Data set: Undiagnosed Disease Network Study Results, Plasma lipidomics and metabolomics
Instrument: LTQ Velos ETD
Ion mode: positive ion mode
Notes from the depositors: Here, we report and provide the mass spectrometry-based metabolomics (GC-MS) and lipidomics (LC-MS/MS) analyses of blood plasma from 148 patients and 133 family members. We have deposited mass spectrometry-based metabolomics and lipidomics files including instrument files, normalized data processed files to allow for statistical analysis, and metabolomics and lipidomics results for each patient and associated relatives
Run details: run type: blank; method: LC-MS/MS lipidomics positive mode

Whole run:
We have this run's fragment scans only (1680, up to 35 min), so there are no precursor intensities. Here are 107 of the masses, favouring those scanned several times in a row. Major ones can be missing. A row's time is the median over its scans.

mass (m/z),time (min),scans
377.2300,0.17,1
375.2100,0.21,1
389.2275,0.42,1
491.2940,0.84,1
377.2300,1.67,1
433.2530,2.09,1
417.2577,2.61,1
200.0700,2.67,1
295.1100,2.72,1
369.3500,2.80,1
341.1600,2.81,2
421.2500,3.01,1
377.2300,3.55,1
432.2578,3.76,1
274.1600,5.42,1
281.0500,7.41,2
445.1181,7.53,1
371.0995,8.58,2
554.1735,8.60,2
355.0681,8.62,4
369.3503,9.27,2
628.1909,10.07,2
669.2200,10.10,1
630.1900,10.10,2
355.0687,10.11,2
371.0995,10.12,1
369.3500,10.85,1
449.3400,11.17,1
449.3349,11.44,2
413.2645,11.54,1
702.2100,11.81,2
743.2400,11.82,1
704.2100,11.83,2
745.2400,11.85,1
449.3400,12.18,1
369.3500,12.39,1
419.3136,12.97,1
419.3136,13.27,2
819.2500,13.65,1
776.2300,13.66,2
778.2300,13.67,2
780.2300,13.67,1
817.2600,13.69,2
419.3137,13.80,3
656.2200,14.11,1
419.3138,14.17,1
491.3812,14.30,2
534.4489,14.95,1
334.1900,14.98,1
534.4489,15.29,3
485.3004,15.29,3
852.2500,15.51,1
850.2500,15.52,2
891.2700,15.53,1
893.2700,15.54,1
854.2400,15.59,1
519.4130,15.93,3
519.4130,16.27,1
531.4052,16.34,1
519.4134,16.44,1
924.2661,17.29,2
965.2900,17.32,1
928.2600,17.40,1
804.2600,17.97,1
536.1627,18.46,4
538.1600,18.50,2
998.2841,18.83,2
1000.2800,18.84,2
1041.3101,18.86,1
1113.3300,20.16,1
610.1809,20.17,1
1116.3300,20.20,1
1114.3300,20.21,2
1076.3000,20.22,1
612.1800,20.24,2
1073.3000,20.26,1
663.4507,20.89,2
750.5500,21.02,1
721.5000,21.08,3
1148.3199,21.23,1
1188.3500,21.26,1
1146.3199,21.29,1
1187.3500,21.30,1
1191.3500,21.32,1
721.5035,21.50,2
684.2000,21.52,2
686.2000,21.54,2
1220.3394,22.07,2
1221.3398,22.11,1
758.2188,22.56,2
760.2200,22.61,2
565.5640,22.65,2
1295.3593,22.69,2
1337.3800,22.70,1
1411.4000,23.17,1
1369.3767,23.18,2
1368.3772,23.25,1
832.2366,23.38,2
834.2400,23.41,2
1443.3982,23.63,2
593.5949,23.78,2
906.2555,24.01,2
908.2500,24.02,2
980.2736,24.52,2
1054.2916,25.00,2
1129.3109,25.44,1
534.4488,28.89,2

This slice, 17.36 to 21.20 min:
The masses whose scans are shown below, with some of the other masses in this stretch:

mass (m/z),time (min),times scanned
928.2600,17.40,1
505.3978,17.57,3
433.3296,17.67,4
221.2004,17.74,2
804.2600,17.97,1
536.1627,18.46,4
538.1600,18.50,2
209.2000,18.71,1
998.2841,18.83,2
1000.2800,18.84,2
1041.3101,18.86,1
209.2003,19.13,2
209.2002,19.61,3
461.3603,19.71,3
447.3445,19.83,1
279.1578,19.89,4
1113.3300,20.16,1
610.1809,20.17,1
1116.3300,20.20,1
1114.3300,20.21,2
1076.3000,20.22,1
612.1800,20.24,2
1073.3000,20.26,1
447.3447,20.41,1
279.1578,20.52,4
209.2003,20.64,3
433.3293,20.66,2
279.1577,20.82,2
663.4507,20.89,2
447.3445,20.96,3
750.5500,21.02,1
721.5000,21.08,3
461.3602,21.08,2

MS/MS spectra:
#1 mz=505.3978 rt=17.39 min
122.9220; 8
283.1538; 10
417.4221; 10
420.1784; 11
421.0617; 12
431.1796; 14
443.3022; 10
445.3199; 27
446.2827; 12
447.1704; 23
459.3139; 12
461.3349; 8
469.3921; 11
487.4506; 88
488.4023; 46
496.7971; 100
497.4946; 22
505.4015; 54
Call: Tentative composition C30H53N2O4+. A better scan would help confirm this. Some main peaks are unassigned, so the spectrum may be mixed.

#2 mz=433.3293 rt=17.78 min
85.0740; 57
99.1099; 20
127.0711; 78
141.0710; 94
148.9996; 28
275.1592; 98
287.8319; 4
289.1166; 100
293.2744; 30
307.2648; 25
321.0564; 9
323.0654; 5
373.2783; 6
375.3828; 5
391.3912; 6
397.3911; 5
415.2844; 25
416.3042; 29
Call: Tentative composition C27H45O4+. A better scan would help confirm this. Some main peaks are unassigned, so the spectrum may be mixed.

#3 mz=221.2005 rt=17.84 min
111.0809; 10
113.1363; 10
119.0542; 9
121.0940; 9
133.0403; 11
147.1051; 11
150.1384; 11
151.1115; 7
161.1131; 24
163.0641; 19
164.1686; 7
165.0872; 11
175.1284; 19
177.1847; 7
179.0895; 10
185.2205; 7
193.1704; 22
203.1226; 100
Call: Mass differences fit C2H4 to 193.1704. No formula scored well. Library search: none.

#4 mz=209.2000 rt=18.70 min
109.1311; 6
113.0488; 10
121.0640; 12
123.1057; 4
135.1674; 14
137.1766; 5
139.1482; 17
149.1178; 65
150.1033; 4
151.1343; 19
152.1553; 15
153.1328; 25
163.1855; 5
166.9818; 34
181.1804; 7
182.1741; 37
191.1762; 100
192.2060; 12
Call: Small ions: 139.1482 C10H19+. No formula scored well. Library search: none.

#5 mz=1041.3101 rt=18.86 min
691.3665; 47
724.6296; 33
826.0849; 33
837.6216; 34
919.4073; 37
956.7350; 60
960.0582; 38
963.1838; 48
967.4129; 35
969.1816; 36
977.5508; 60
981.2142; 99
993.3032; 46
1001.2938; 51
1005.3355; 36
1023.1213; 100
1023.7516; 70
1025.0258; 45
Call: Mass differences fit HCl to 1005.3355, CH4S to 993.3032. No formula scored well. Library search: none.

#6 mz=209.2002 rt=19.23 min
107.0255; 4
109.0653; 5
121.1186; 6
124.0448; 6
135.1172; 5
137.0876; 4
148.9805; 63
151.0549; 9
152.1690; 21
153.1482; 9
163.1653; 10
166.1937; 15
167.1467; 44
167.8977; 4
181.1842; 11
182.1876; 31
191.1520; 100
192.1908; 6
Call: Mass differences fit HNCO to 166.1937. Small ions: 135.1172 C10H15+. No formula scored well. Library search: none.

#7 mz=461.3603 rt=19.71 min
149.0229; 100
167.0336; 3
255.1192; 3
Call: Likely formula C29H48O4 ([M+H]+, ion C29H49O4+). Estimated probability 0.98. Class: Benzene and substituted derivatives.
Structure candidates for C29H48O4 [M+H]+, most likely first:
- 0.23 1-O-decyl 2-O-undecyl benzene-1,2-dicarboxylate, CCCCCCCCCCCOC(=O)c1ccccc1C(=O)OCCCCCCCCCC
- 0.11 2-henicosoxycarbonylbenzoic acid, CCCCCCCCCCCCCCCCCCCCCOC(=O)c1ccccc1C(=O)O
- 0.66 none of these

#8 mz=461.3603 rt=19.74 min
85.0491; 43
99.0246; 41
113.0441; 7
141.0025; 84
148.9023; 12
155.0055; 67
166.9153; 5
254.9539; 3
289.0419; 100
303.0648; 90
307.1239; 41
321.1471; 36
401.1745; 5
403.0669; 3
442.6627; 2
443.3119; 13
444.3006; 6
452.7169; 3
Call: Ion formula C29H49O4+; adduct and structure open. A better scan would help confirm this. Some main peaks are unassigned, so the spectrum may be mixed.

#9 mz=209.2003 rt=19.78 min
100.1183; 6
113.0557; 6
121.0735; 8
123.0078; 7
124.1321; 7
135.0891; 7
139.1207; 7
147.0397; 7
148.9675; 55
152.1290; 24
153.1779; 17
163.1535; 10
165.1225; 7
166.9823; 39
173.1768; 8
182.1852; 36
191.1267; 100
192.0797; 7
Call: No formula scored well. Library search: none.

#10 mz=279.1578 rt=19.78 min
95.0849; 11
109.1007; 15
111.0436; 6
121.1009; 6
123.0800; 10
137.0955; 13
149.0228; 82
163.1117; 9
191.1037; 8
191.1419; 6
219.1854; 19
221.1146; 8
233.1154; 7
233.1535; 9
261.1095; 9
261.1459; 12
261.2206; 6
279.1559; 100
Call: Mass differences fit CH2O2 to 233.1535. Assigned ions: 149.0228 C8H5O3+, 109.1007 C8H13+. Likely formula C16H22O4 ([M+H]+, ion C16H23O4+). Estimated probability 0.84.
Structure candidates for C16H22O4 [M+H]+, most likely first:
- 0.16 Dibutyl phthalate, CCCCOC(=O)c1ccccc1C(=O)OCCCC
- 0.04 bis(prop-1-ynyl) decanedioate, CC#COC(=O)CCCCCCCCC(=O)OC#CC
- 0.03 Octyl hydrogen phthalate, CCCCCCCCOC(=O)c1ccccc1C(=O)O
- 0.77 none of these

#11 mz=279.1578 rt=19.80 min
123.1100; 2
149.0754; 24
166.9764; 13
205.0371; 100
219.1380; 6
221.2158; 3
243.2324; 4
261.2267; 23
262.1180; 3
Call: Ion formula C16H23O4+; adduct and structure open. A better scan would help confirm this. Some main peaks are unassigned, so the spectrum may be mixed.

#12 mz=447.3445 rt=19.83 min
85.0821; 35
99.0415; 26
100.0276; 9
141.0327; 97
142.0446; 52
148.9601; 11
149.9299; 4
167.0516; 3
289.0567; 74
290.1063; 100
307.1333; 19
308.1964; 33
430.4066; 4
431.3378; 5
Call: Tentative composition C28H47O4+. A better scan would help confirm this. Some main peaks are unassigned, so the spectrum may be mixed.

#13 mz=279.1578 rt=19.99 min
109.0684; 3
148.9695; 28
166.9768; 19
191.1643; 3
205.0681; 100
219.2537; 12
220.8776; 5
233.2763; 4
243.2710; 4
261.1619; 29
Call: Ion formula C16H23O4+; adduct and structure open. A better scan would help confirm this. Some main peaks are unassigned, so the spectrum may be mixed.

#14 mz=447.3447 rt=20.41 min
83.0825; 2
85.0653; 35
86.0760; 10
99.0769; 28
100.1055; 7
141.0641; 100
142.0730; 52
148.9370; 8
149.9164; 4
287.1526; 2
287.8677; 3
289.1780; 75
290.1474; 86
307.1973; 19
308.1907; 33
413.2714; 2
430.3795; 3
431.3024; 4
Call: Tentative composition C28H47O4+. A better scan would help confirm this. Some main peaks are unassigned, so the spectrum may be mixed.

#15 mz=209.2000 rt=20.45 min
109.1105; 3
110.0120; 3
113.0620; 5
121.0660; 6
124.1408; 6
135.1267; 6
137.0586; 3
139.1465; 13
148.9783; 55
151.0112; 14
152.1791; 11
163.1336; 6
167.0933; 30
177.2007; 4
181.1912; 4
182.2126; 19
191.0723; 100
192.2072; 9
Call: No formula scored well. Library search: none.

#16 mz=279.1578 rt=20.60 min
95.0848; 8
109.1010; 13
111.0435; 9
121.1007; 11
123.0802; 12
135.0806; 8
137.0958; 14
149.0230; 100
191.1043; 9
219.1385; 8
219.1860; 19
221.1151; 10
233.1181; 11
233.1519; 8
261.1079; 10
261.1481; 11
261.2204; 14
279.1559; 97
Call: Mass differences fit H2O to 261.1481. Assigned ions: 149.0230 C8H5O3+, 137.0958 C9H13O+, 123.0802 C8H11O+, 109.1010 C8H13+. Likely formula C16H22O4 ([M+H]+, ion C16H23O4+). Estimated probability 1.00.
Structure candidates for C16H22O4 [M+H]+, most likely first:
- 0.16 Dibutyl phthalate, CCCCOC(=O)c1ccccc1C(=O)OCCCC
- 0.07 Octyl hydrogen phthalate, CCCCCCCCOC(=O)c1ccccc1C(=O)O
- 0.04 Diisobutyl phthalate, CC(C)COC(=O)c1ccccc1C(=O)OCC(C)C
- 0.73 none of these

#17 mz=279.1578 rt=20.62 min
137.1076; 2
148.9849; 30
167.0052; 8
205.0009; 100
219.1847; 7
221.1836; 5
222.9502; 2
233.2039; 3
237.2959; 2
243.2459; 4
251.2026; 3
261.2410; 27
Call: Ion formula C16H23O4+; adduct and structure open. A better scan would help confirm this. Some main peaks are unassigned, so the spectrum may be mixed.

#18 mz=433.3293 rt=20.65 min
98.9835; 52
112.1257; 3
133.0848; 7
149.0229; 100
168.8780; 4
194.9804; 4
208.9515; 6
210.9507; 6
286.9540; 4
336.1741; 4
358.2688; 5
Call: Tentative composition C27H45O4+. Estimated probability 0.58.
Structure candidates for C27H44O4 [M+H]+, most likely first:
- 0.16 2-O-decyl 1-O-nonyl benzene-1,2-dicarboxylate, CCCCCCCCCCOC(=O)c1ccccc1C(=O)OCCCCCCCCC
- 0.84 none of these

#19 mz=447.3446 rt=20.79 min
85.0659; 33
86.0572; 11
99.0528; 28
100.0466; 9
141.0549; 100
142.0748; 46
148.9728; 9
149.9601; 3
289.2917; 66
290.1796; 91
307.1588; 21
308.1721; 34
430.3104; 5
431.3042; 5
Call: Tentative composition C28H47O4+. A better scan would help confirm this. Some main peaks are unassigned, so the spectrum may be mixed.

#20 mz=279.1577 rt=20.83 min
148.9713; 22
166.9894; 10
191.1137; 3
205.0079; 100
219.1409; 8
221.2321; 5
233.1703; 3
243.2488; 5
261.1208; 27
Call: Ion formula C16H23O4+; adduct and structure open. A better scan would help confirm this. Some main peaks are unassigned, so the spectrum may be mixed.

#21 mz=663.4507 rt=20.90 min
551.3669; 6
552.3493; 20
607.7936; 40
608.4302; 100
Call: Ion formula C42H64O4P+; adduct and structure open. A better scan would help confirm this.

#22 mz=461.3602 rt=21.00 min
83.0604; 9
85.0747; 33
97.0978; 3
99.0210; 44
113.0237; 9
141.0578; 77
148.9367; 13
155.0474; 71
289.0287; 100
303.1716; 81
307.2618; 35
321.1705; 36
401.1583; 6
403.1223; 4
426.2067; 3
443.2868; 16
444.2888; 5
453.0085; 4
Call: Small ions: 113.0237 C5H5O3+, 83.0604 C4H7N2+. No formula scored well. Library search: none.

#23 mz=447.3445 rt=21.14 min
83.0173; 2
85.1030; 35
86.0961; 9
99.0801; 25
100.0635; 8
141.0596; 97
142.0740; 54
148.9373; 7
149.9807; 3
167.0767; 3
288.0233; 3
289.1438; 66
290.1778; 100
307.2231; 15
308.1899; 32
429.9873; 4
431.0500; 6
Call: Tentative composition C28H47O4+. A better scan would help confirm this. Some main peaks are unassigned, so the spectrum may be mixed.

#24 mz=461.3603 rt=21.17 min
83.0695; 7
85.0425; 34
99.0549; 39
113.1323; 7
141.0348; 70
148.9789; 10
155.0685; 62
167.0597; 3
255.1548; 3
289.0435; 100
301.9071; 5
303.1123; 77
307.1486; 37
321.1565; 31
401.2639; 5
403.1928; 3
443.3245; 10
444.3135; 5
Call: Small ions: 113.1323 C8H17+, 99.0549 C4H7N2O+. No formula scored well. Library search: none.

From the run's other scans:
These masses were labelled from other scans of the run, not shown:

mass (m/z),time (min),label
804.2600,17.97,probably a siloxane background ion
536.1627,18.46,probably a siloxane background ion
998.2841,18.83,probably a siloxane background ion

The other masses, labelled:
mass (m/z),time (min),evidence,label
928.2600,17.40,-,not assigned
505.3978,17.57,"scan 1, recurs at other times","tentatively C30H53N2O4+ (the spectrum may be mixed) (perhaps background, or a peak's tail)"
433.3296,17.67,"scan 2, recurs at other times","tentatively C27H45O4+ (the spectrum may be mixed) (perhaps background, or a peak's tail)"
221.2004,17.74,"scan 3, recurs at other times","not assigned (perhaps background, or a peak's tail)"
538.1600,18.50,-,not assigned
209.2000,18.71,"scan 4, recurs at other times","not assigned (perhaps background, or a peak's tail)"
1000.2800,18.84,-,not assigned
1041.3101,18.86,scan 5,not assigned
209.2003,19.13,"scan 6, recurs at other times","not assigned (perhaps background, or a peak's tail)"
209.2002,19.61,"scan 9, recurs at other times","not assigned (perhaps background, or a peak's tail)"
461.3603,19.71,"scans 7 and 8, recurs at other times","probably C29H48O4 [M+H]+ (perhaps background, or a peak's tail)"
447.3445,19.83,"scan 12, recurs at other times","tentatively C28H47O4+ (the spectrum may be mixed) (perhaps background, or a peak's tail)"
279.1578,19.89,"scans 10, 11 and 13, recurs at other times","probably C16H22O4 [M+H]+ (perhaps background, or a peak's tail)"
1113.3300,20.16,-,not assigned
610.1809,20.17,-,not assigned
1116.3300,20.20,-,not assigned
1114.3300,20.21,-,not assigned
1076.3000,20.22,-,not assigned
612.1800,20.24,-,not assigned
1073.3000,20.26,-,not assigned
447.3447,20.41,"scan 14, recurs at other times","tentatively C28H47O4+ (the spectrum may be mixed) (perhaps background, or a peak's tail)"
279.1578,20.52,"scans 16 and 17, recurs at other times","probably C16H22O4 [M+H]+ (perhaps background, or a peak's tail)"
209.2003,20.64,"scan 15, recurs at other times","not assigned (perhaps background, or a peak's tail)"
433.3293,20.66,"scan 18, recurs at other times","tentatively C27H45O4+ (perhaps background, or a peak's tail)"
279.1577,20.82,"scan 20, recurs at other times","probably C16H23O4+ (the spectrum may be mixed) (perhaps background, or a peak's tail)"
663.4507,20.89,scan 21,probably C42H64O4P+
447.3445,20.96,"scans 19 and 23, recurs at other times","tentatively C28H47O4+ (the spectrum may be mixed) (perhaps background, or a peak's tail)"
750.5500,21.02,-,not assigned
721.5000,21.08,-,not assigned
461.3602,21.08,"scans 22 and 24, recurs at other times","not assigned (perhaps background, or a peak's tail)"